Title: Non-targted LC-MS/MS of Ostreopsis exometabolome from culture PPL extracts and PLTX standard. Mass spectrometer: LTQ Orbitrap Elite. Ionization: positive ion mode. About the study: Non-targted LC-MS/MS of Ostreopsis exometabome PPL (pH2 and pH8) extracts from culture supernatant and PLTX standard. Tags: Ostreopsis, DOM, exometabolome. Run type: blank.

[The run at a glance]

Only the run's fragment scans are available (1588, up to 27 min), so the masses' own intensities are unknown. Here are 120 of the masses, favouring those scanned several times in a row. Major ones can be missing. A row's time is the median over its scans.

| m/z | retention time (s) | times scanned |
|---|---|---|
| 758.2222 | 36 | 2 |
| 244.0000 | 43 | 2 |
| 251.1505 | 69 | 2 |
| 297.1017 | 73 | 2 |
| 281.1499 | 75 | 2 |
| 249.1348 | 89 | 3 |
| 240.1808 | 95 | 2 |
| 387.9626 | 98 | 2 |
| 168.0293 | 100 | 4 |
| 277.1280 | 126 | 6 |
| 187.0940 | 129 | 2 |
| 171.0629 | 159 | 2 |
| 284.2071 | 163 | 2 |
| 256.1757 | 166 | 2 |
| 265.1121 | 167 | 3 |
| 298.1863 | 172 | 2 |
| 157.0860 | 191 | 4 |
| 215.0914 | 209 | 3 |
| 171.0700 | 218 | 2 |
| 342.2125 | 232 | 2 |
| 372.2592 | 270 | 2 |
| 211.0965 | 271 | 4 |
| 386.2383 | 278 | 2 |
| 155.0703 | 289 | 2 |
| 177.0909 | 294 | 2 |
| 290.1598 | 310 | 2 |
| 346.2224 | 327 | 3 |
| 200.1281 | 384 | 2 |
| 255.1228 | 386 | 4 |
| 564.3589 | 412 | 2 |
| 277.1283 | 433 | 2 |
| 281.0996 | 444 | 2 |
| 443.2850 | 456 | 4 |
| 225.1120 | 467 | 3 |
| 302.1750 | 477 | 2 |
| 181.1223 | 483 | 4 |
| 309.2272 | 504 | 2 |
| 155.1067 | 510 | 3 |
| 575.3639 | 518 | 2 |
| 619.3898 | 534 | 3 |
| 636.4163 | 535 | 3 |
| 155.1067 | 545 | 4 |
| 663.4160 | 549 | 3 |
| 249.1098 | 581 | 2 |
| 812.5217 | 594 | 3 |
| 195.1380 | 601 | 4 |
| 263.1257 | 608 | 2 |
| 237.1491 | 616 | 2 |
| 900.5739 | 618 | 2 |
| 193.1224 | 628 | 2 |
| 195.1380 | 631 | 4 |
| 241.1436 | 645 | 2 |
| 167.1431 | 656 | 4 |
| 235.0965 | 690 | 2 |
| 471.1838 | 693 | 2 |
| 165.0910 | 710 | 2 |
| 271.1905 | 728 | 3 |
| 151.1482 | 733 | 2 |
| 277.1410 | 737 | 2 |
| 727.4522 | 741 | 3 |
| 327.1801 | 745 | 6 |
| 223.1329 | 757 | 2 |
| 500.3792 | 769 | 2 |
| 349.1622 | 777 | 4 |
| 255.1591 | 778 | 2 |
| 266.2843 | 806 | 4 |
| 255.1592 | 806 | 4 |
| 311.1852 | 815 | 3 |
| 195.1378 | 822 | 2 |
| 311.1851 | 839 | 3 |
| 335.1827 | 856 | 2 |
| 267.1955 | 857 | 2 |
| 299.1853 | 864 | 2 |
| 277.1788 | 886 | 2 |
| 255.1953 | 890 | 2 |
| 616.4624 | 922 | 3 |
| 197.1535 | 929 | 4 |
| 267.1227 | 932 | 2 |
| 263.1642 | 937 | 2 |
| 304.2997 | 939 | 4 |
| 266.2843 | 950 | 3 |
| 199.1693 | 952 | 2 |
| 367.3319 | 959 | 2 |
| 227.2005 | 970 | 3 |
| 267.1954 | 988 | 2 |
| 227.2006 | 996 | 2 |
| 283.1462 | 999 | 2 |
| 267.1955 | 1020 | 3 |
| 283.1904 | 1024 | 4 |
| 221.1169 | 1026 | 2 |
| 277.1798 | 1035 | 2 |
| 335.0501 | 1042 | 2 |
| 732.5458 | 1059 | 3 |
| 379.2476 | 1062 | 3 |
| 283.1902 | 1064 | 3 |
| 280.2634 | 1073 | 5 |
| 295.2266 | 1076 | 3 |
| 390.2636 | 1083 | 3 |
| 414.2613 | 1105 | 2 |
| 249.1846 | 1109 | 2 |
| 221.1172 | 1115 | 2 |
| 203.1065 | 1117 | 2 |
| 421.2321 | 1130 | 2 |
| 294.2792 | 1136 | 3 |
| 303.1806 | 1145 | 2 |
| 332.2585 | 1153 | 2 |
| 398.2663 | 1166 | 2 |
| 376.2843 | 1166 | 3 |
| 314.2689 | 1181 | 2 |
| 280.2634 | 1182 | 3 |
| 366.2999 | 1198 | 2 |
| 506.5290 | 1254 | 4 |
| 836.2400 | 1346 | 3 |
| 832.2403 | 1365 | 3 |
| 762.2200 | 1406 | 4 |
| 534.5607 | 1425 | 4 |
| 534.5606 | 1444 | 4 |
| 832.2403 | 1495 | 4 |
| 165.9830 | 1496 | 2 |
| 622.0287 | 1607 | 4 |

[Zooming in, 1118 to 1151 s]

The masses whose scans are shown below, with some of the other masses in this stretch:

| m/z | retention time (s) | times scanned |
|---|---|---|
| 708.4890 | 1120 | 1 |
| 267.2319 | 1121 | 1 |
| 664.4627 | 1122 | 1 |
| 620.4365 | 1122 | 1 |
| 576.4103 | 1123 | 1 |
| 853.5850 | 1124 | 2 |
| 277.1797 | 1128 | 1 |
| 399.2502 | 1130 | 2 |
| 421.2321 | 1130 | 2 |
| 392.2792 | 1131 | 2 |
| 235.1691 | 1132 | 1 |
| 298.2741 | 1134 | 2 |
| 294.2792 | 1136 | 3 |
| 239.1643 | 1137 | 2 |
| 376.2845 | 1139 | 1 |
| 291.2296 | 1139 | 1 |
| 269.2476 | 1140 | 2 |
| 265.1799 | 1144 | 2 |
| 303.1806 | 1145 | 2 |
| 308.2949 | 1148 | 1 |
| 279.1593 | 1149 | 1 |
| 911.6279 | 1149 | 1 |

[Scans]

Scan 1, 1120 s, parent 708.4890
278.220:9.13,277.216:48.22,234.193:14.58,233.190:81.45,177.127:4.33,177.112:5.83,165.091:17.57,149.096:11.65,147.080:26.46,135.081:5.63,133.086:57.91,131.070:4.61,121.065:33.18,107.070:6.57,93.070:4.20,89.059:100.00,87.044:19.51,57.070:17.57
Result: [M+NH4]+ of C36H66O12; best candidate, uncertain: Octoxynol-11, CC(C)(C)CC(C)(C)c1ccc(OCCOCCOCCOCCOCCOCCOCCOCCOCCOCCOCCO)cc1. Confidence 0.56.
Fragment ions:
- 57.070 = C4H9+
- 87.044 = C4H7O2+
- 89.059 = C4H9O2+
- 93.070 = C7H9+
- 107.070 = C4H11O3+
- 121.065 = C8H9O+
- 131.070 = C6H11O3+
- 133.086 = C6H13O3+
- 135.081 = C9H11O+
- 147.080 = C10H11O+
- 149.096 = C10H13O+
- 165.091 = C10H13O2+
- 177.112 = C8H17O4+
- 177.127 = C12H17O+
- 233.190 = C16H25O+
- 277.216 = C18H29O2+
Structure candidates for C36H66O12 [M+NH4]+, most likely first:
- 56% Octoxynol-11, CC(C)(C)CC(C)(C)c1ccc(OCCOCCOCCOCCOCCOCCOCCOCCOCCOCCOCCO)cc1
- 8% CCCCCCCCc1ccc(OCCOCCOCCOCCOCCOCCOCCOCCOCCOCCOCCO)cc1
- 36% not listed

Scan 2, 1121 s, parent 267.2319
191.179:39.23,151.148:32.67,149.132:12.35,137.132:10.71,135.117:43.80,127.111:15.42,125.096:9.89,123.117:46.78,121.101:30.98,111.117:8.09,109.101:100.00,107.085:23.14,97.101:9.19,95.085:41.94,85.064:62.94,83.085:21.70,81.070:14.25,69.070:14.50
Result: Likely formula C17H30O2 ([M+H]+, ion C17H31O2+). Confidence 0.79.
Fragment ions:
- 69.070 = C5H9+
- 81.070 = C6H9+
- 83.085 = C6H11+
- 85.064 = C5H9O+
- 95.085 = C7H11+
- 97.101 = C7H13+
- 107.085 = C8H11+
- 109.101 = C8H13+
- 111.117 = C8H15+
- 121.101 = C9H13+
- 123.117 = C9H15+
- 125.096 = C8H13O+
- 127.111 = C8H15O+
- 135.117 = C10H15+
- 137.132 = C10H17+
- 149.132 = C11H17+
- 151.148 = C11H19+
- 191.179 = C14H23+

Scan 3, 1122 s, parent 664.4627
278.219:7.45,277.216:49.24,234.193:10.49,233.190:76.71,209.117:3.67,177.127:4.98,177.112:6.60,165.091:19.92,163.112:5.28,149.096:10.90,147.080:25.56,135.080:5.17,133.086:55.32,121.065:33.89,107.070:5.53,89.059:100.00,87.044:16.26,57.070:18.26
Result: Likely formula C34H62O11 ([M+NH4]+, ion C34H66NO11+). Confidence 0.97.
Fragment ions:
- 57.070 = C4H9+
- 87.044 = C4H7O2+
- 89.059 = C4H9O2+
- 107.070 = C4H11O3+
- 121.065 = C8H9O+
- 133.086 = C6H13O3+
- 135.080 = C9H11O+
- 147.080 = C10H11O+
- 149.096 = C10H13O+
- 163.112 = C11H15O+
- 165.091 = C10H13O2+
- 177.112 = C8H17O4+
- 177.127 = C12H17O+
- 233.190 = C16H25O+
- 277.216 = C18H29O2+
Structure candidates for C34H62O11 [M+NH4]+, most likely first:
- 48% Oxtoxynol-10, CC(C)(C)CC(C)(C)c1ccc(OCCOCCOCCOCCOCCOCCOCCOCCOCCOCCO)cc1
- 10% CCCCCCCCc1ccc(OCCOCCOCCOCCOCCOCCOCCOCCOCCOCCO)cc1
- 42% not listed

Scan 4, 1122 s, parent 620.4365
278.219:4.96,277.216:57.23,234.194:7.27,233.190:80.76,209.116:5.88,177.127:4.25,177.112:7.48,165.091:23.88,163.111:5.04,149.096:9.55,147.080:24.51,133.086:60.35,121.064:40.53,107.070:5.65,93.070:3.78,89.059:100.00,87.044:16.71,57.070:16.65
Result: Level 3: related to the [M+NH4]+ ion of Nonoxynol-9, CCCCCCCCCc1ccc(OCCOCCOCCOCCOCCOCCOCCOCCOCCO)cc1, with -CH2 (-14.0157 Da). Likely C32H58O10, observed as [M+NH4]+. Suggests one CH2 fewer (demethylated form or lower homolog). The scaffold is a hypothesis.
Fragment ions:
- 57.070 = C4H9+
- 87.044 = C4H7O2+
- 89.059 = C4H9O2+
- 93.070 = C7H9+
- 107.070 = C4H11O3+
- 121.064 = C8H9O+
- 133.086 = C6H13O3+
- 147.080 = C10H11O+
- 149.096 = C10H13O+
- 163.111 = C11H15O+
- 165.091 = C10H13O2+
- 177.112 = C8H17O4+
- 209.116 = C12H17O3+
- 233.190 = C16H25O+
- 277.216 = C18H29O2+

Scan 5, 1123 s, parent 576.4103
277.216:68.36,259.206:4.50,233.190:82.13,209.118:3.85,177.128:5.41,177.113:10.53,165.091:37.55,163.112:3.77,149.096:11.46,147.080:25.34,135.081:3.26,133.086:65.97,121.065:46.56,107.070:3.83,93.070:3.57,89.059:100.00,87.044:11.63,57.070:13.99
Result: [M+NH4]+ of C30H54O9; best candidate, uncertain: Anapoe-X-114, CC(C)(C)CC(C)(C)c1ccc(OCCOCCOCCOCCOCCOCCOCCOCCO)cc1. Confidence 0.51.
Fragment ions:
- 57.070 = C4H9+
- 87.044 = C4H7O2+
- 89.059 = C4H9O2+
- 121.065 = C8H9O+
- 133.086 = C6H13O3+
- 147.080 = C10H11O+
- 149.096 = C10H13O+
- 165.091 = C10H13O2+
- 177.113 = C8H17O4+
- 233.190 = C16H25O+
- 259.206 = C18H27O+
- 277.216 = C18H29O2+
Structure candidates for C30H54O9 [M+NH4]+, most likely first:
- 51% Anapoe-X-114, CC(C)(C)CC(C)(C)c1ccc(OCCOCCOCCOCCOCCOCCOCCOCCO)cc1
- 11% CCCCCCCCc1ccc(OCCOCCOCCOCCOCCOCCOCCOCCO)cc1
- 38% not listed

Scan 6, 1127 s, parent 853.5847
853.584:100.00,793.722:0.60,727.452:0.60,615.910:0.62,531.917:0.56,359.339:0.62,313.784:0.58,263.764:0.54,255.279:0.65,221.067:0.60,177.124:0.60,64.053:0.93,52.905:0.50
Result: Tentative composition C42H86NaO15+. Another ion of the same compound would help confirm this.

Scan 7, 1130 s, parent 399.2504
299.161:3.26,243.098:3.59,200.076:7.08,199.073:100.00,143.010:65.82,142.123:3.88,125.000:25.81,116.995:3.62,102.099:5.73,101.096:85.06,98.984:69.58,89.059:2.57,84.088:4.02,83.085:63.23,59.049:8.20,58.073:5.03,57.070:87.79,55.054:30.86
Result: Level 2: Tri(butoxyethyl)phosphate | C18H39O7P | [M+H]+ | CCCCOCCOP(=O)(OCCOCCCC)OCCOCCCC. Belongs to Organic acids and derivatives / Organic phosphoric acids and derivatives.
Fragment ions:
- 55.054 = C4H7+
- 57.070 = C4H9+
- 59.049 = C3H7O+
- 83.085 = C6H11+
- 89.059 = C4H9O2+
- 98.984 = H4O4P+
- 101.096 = C6H13O+
- 125.000 = C2H6O4P+
- 143.010 = C2H8O5P+
- 199.073 = C6H16O5P+
- 243.098 = C8H20O6P+
- 299.161 = C12H28O6P+

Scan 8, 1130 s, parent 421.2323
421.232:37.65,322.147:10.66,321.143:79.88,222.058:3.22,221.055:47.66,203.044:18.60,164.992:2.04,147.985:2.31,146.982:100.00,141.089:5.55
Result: Elutes with scan 7, and together they fit one molecule, C18H39O7P, as [M+H]+ there and [M+Na]+ here. So this ion is probably C18H39NaO7P+.
Fragment ions:
- 141.089 = C6H14NaO2+
- 146.982 = C2H5NaO4P+
- 203.044 = C6H13NaO4P+
- 221.055 = C6H15NaO5P+
- 321.143 = C12H27NaO6P+
- 421.232 = C18H39NaO7P+ (precursor)
Structure candidates for C18H39O7P [M+Na]+, most likely first:
- 17% Tri(butoxyethyl)phosphate, CCCCOCCOP(=O)(OCCOCCCC)OCCOCCCC
- 83% not listed

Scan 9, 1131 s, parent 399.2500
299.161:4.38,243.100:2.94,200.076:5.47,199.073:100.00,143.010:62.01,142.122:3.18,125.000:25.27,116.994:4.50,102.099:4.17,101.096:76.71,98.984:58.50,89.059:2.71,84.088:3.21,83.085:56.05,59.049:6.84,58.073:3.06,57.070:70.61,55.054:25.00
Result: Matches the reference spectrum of Tri(butoxyethyl)phosphate. Formula C18H39O7P, ion [M+H]+, structure CCCCOCCOP(=O)(OCCOCCCC)OCCOCCCC. Compound class: Organic acids and derivatives / Organic phosphoric acids and derivatives.
Fragment ions:
- 55.054 = C4H7+
- 57.070 = C4H9+
- 59.049 = C3H7O+
- 83.085 = C6H11+
- 89.059 = C4H9O2+
- 98.984 = H4O4P+
- 101.096 = C6H13O+
- 125.000 = C2H6O4P+
- 143.010 = C2H8O5P+
- 199.073 = C6H16O5P+
- 299.161 = C12H28O6P+

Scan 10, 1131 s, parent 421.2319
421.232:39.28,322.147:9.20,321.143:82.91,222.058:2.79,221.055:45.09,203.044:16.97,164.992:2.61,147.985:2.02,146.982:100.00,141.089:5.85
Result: Elutes with scan 7, and together they fit one molecule, C18H39O7P, as [M+H]+ there and [M+Na]+ here. So this ion is probably C18H39NaO7P+.
Fragment ions:
- 141.089 = C6H14NaO2+
- 146.982 = C2H5NaO4P+
- 203.044 = C6H13NaO4P+
- 221.055 = C6H15NaO5P+
- 321.143 = C12H27NaO6P+
- 421.232 = C18H39NaO7P+ (precursor)
Structure candidates for C18H39O7P [M+Na]+, most likely first:
- 17% Tri(butoxyethyl)phosphate, CCCCOCCOP(=O)(OCCOCCCC)OCCOCCCC
- 83% not listed

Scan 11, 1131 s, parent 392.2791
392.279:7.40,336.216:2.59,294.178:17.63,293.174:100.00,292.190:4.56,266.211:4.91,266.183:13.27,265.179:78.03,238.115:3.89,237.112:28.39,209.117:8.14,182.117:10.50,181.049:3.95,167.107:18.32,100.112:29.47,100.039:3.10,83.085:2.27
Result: Likely formula C23H37NO4 ([M+H]+, ion C23H38NO4+). Confidence 0.94.
Fragment ions:
- 100.112 = C6H14N+
- 167.107 = C10H15O2+
- 182.117 = C10H16NO2+
- 209.117 = C12H17O3+
- 237.112 = C13H17O4+
- 265.179 = C16H25O3+
- 266.211 = C16H28NO2+
- 292.190 = C17H26NO3+
- 293.174 = C17H25O4+
- 392.279 = C23H38NO4+ (precursor)

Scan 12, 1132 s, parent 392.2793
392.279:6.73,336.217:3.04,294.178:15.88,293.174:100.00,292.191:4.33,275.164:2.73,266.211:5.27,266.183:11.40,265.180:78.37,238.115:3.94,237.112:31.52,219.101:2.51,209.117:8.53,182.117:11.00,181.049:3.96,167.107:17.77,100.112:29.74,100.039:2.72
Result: Likely formula C23H37NO4 ([M+H]+, ion C23H38NO4+). Confidence 0.94.
Fragment ions:
- 100.112 = C6H14N+
- 167.107 = C10H15O2+
- 182.117 = C10H16NO2+
- 209.117 = C12H17O3+
- 237.112 = C13H17O4+
- 265.180 = C16H25O3+
- 266.211 = C16H28NO2+
- 292.191 = C17H26NO3+
- 293.174 = C17H25O4+
- 392.279 = C23H38NO4+ (precursor)

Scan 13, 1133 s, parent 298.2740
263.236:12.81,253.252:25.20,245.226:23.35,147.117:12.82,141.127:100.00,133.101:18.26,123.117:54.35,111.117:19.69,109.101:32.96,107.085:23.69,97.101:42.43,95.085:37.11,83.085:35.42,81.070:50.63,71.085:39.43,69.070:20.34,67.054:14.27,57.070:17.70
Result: The ion is C18H36NO2+. Confidence 1.00. Likely class: Fatty Acyls.
Fragment ions:
- 57.070 = C4H9+
- 67.054 = C5H7+
- 69.070 = C5H9+
- 71.085 = C5H11+
- 81.070 = C6H9+
- 83.085 = C6H11+
- 95.085 = C7H11+
- 97.101 = C7H13+
- 107.085 = C8H11+
- 109.101 = C8H13+
- 111.117 = C8H15+
- 123.117 = C9H15+
- 133.101 = C10H13+
- 141.127 = C9H17O+
- 147.117 = C11H15+
- 245.226 = C18H29+
- 253.252 = C17H33O+
- 263.236 = C18H31O+

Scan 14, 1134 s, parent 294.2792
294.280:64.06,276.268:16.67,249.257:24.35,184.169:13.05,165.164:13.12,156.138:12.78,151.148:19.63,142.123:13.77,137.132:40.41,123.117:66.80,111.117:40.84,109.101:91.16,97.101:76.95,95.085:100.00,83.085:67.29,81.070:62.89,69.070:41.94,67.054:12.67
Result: Likely formula C19H35NO ([M+H]+, ion C19H36NO+). Confidence 0.85.
Fragment ions:
- 67.054 = C5H7+
- 69.070 = C5H9+
- 81.070 = C6H9+
- 83.085 = C6H11+
- 95.085 = C7H11+
- 97.101 = C7H13+
- 109.101 = C8H13+
- 111.117 = C8H15+
- 123.117 = C9H15+
- 137.132 = C10H17+
- 142.123 = C8H16NO+
- 151.148 = C11H19+
- 156.138 = C9H18NO+
- 165.164 = C12H21+
- 184.169 = C11H22NO+
- 249.257 = C18H33+
- 276.268 = C19H34N+
- 294.280 = C19H36NO+ (precursor)

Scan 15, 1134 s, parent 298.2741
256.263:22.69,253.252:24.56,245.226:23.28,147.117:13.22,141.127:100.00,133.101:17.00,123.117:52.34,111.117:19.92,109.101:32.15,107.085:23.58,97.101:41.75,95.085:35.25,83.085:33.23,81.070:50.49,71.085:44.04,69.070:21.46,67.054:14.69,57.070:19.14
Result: The ion is C18H36NO2+. Confidence 1.00. Likely class: Fatty Acyls.
Fragment ions:
- 57.070 = C4H9+
- 67.054 = C5H7+
- 69.070 = C5H9+
- 71.085 = C5H11+
- 81.070 = C6H9+
- 83.085 = C6H11+
- 95.085 = C7H11+
- 97.101 = C7H13+
- 107.085 = C8H11+
- 109.101 = C8H13+
- 111.117 = C8H15+
- 123.117 = C9H15+
- 133.101 = C10H13+
- 141.127 = C9H17O+
- 147.117 = C11H15+
- 245.226 = C18H29+
- 253.252 = C17H33O+
- 256.263 = C16H34NO+

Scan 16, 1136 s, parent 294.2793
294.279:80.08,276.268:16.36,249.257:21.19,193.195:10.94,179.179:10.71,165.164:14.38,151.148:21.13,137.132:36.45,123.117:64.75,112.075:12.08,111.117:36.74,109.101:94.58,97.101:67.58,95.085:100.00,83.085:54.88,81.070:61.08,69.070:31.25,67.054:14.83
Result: Likely formula C19H35NO ([M+H]+, ion C19H36NO+). Confidence 0.85.
Fragment ions:
- 67.054 = C5H7+
- 69.070 = C5H9+
- 81.070 = C6H9+
- 83.085 = C6H11+
- 95.085 = C7H11+
- 97.101 = C7H13+
- 109.101 = C8H13+
- 111.117 = C8H15+
- 112.075 = C6H10NO+
- 123.117 = C9H15+
- 137.132 = C10H17+
- 151.148 = C11H19+
- 165.164 = C12H21+
- 179.179 = C13H23+
- 193.195 = C14H25+
- 249.257 = C18H33+
- 276.268 = C19H34N+
- 294.279 = C19H36NO+ (precursor)

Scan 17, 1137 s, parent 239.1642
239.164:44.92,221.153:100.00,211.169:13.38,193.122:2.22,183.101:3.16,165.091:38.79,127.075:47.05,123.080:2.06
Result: Likely formula C14H22O3 ([M+H]+, ion C14H23O3+). Confidence 0.88.
Fragment ions:
- 127.075 = C7H11O2+
- 165.091 = C10H13O2+
- 211.169 = C13H23O2+
- 221.153 = C14H21O2+
- 239.164 = C14H23O3+ (precursor)

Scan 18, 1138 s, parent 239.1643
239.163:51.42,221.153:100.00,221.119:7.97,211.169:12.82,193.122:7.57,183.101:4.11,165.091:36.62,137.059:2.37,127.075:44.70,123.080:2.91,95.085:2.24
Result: Likely formula C14H22O3 ([M+H]+, ion C14H23O3+). Confidence 0.88.
Fragment ions:
- 127.075 = C7H11O2+
- 165.091 = C10H13O2+
- 183.101 = C10H15O3+
- 193.122 = C12H17O2+
- 211.169 = C13H23O2+
- 221.153 = C14H21O2+
- 239.163 = C14H23O3+ (precursor)

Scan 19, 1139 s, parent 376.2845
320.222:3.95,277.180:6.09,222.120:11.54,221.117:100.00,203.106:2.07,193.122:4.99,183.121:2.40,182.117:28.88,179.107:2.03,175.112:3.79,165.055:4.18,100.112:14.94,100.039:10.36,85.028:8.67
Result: The ion is C23H38NO3+. Confidence 0.97.
Fragment ions:
- 85.028 = C4H5O2+
- 100.039 = C4H6NO2+
- 100.112 = C6H14N+
- 165.055 = C9H9O3+
- 182.117 = C10H16NO2+
- 193.122 = C12H17O2+
- 221.117 = C13H17O3+
- 277.180 = C17H25O3+

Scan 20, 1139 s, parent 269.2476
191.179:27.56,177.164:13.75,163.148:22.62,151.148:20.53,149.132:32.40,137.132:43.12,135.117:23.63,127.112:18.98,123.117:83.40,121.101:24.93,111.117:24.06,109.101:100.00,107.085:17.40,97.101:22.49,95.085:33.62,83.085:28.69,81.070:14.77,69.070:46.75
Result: Likely formula C17H32O2 ([M+H]+, ion C17H33O2+). Confidence 0.86.
Fragment ions:
- 69.070 = C5H9+
- 81.070 = C6H9+
- 83.085 = C6H11+
- 95.085 = C7H11+
- 97.101 = C7H13+
- 107.085 = C8H11+
- 109.101 = C8H13+
- 111.117 = C8H15+
- 121.101 = C9H13+
- 123.117 = C9H15+
- 127.112 = C8H15O+
- 135.117 = C10H15+
- 137.132 = C10H17+
- 151.148 = C11H19+
- 191.179 = C14H23+
Structure candidates for C17H32O2 [M+H]+, most likely first:
- 16% CC(O)CC1C(C)(O)CCC2C(C)(C)CCCC21C
- 84% not listed

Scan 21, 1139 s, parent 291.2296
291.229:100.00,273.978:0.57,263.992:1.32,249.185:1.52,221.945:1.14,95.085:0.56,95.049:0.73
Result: Appears at about the same time as scan 20, and together they fit one molecule, C17H32O2, as [M+H]+ there and [M+Na]+ here. The ion is then C17H32NaO2+.

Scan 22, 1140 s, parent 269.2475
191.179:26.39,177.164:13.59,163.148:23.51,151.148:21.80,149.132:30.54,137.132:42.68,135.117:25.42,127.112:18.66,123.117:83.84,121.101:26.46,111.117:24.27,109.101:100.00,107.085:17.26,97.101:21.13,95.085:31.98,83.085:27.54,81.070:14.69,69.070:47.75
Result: Likely formula C17H32O2 ([M+H]+, ion C17H33O2+). Confidence 0.86.
Fragment ions:
- 69.070 = C5H9+
- 81.070 = C6H9+
- 83.085 = C6H11+
- 95.085 = C7H11+
- 97.101 = C7H13+
- 107.085 = C8H11+
- 109.101 = C8H13+
- 111.117 = C8H15+
- 121.101 = C9H13+
- 123.117 = C9H15+
- 127.112 = C8H15O+
- 135.117 = C10H15+
- 137.132 = C10H17+
- 151.148 = C11H19+
- 191.179 = C14H23+
Structure candidates for C17H32O2 [M+H]+, most likely first:
- 16% CC(O)CC1C(C)(O)CCC2C(C)(C)CCCC21C
- 84% not listed

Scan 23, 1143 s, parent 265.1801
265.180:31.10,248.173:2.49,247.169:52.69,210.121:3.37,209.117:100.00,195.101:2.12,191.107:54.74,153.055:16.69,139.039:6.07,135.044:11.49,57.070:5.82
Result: The ion is C16H25O3+. A better scan would help confirm this. Confidence 0.97.
Fragment ions:
- 57.070 = C4H9+
- 135.044 = C8H7O2+
- 139.039 = C7H7O3+
- 153.055 = C8H9O3+
- 191.107 = C12H15O2+
- 209.117 = C12H17O3+
- 247.169 = C16H23O2+
- 265.180 = C16H25O3+ (precursor)

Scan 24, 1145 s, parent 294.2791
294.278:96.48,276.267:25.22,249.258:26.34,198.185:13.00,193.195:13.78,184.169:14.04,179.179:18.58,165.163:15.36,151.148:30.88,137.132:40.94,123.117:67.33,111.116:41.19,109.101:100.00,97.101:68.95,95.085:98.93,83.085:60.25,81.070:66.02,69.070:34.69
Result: Likely formula C19H35NO ([M+H]+, ion C19H36NO+). Confidence 0.85.
Fragment ions:
- 69.070 = C5H9+
- 81.070 = C6H9+
- 83.085 = C6H11+
- 95.085 = C7H11+
- 97.101 = C7H13+
- 109.101 = C8H13+
- 111.116 = C8H15+
- 123.117 = C9H15+
- 137.132 = C10H17+
- 151.148 = C11H19+
- 165.163 = C12H21+
- 179.179 = C13H23+
- 184.169 = C11H22NO+
- 193.195 = C14H25+
- 198.185 = C12H24NO+
- 249.258 = C18H33+
- 276.267 = C19H34N+
- 294.278 = C19H36NO+ (precursor)

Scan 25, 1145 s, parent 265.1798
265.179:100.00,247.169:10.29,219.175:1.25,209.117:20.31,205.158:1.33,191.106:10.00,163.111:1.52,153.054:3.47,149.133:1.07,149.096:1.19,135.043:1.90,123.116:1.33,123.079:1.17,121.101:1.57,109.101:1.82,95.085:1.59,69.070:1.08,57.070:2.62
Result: The ion is C16H25O3+. Confidence 0.99.
Fragment ions:
- 57.070 = C4H9+
- 69.070 = C5H9+
- 95.085 = C7H11+
- 109.101 = C8H13+
- 121.101 = C9H13+
- 123.116 = C9H15+
- 135.043 = C8H7O2+
- 149.096 = C10H13O+
- 149.133 = C11H17+
- 153.054 = C8H9O3+
- 163.111 = C11H15O+
- 191.106 = C12H15O2+
- 205.158 = C14H21O+
- 209.117 = C12H17O3+
- 219.175 = C15H23O+
- 247.169 = C16H23O2+
- 265.179 = C16H25O3+ (precursor)

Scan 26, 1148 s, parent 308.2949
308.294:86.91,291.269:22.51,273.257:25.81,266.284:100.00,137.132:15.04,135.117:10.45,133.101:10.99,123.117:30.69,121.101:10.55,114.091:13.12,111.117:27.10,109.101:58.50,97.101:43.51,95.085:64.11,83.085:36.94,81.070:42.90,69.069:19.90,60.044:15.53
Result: The ion is C20H38NO+. Confidence 0.99.
Fragment ions:
- 60.044 = C2H6NO+
- 69.069 = C5H9+
- 81.070 = C6H9+
- 83.085 = C6H11+
- 95.085 = C7H11+
- 97.101 = C7H13+
- 109.101 = C8H13+
- 111.117 = C8H15+
- 114.091 = C6H12NO+
- 121.101 = C9H13+
- 123.117 = C9H15+
- 133.101 = C10H13+
- 135.117 = C10H15+
- 137.132 = C10H17+
- 266.284 = C18H36N+
- 273.257 = C20H33+
- 291.269 = C20H35O+
- 308.294 = C20H38NO+ (precursor)
Structure candidates for C20H37NO [M+H]+, most likely first:
- 22% N-[(9Z,12Z)-octadeca-9,12-dienyl]acetamide, CCCCCC=CCC=CCCCCCCCCNC(C)=O
- 78% not listed

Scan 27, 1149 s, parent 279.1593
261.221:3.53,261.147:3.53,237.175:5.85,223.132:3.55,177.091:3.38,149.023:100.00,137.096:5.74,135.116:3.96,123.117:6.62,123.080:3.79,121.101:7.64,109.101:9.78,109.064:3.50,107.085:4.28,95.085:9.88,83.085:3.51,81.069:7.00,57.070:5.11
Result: Likely formula C16H22O4 ([M+H]+, ion C16H23O4+). Confidence 1.00. Likely class: Benzene and substituted derivatives.
Fragment ions:
- 57.070 = C4H9+
- 81.069 = C6H9+
- 95.085 = C7H11+
- 107.085 = C8H11+
- 109.101 = C8H13+
- 121.101 = C9H13+
- 123.117 = C9H15+
- 137.096 = C9H13O+
- 149.023 = C8H5O3+
Structure candidates for C16H22O4 [M+H]+, most likely first:
- 29% Dibutyl phthalate, CCCCOC(=O)c1ccccc1C(=O)OCCCC
- 9% Di-tert-butyl phthalate, CC(C)(C)OC(=O)c1ccccc1C(=O)OC(C)(C)C
- 9% Diisobutyl phthalate, CC(C)COC(=O)c1ccccc1C(=O)OCC(C)C
- 5% Octyl hydrogen phthalate, CCCCCCCCOC(=O)c1ccccc1C(=O)O
- 4% MEHP, CCCCC(CC)COC(=O)c1ccccc1C(=O)O
- 44% not listed

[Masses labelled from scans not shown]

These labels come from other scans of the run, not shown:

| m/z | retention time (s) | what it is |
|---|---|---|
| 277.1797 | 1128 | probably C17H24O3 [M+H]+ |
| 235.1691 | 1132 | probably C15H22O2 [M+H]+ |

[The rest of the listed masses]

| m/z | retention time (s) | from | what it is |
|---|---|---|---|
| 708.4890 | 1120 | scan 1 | tentatively Octoxynol-11, C36H66O12 [M+NH4]+, usually a lab contaminant |
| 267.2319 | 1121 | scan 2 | probably C17H30O2 [M+H]+ |
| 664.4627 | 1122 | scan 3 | probably C34H62O11 [M+NH4]+ |
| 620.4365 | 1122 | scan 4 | probably C32H58O10 [M+NH4]+ |
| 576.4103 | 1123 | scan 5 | tentatively Anapoe-X-114, C30H54O9 [M+NH4]+, usually a lab contaminant |
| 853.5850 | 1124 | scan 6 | tentatively C42H86NaO15+ |
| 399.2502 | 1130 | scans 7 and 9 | putatively Tri(butoxyethyl)phosphate, C18H39O7P [M+H]+, usually a lab contaminant |
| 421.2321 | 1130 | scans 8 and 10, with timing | probably [M+Na]+ of the molecule that gives 399.2502 (putatively Tri(butoxyethyl)phosphate), usually a lab contaminant |
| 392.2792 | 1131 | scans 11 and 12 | probably C23H37NO4 [M+H]+ |
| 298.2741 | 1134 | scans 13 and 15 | C18H36NO2+ |
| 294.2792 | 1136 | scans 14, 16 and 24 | probably C19H35NO [M+H]+ |
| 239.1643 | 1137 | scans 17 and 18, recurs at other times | probably C14H22O3 [M+H]+ (perhaps background, or a peak's tail) |
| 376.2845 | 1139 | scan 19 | C23H38NO3+ |
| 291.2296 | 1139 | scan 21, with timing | probably [M+Na]+ of the molecule that gives 269.2476 (C17H32O2) |
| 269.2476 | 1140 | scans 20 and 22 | probably C17H32O2 [M+H]+ |
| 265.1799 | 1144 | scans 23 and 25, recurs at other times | probably C16H25O3+ (perhaps background, or a peak's tail) |
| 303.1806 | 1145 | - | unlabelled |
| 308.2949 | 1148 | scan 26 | C20H38NO+ |
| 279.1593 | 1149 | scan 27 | probably C16H22O4 [M+H]+ |
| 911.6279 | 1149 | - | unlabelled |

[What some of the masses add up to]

- At 1130 s, 2 masses probably come from one molecule, putatively Tri(butoxyethyl)phosphate (C18H39O7P), usually a lab contaminant: 399.2502 [M+H]+ and 421.2321 [M+Na]+.
- At 1140 s, 2 masses probably come from one molecule, C17H32O2: 269.2476 [M+H]+ and 291.2296 [M+Na]+.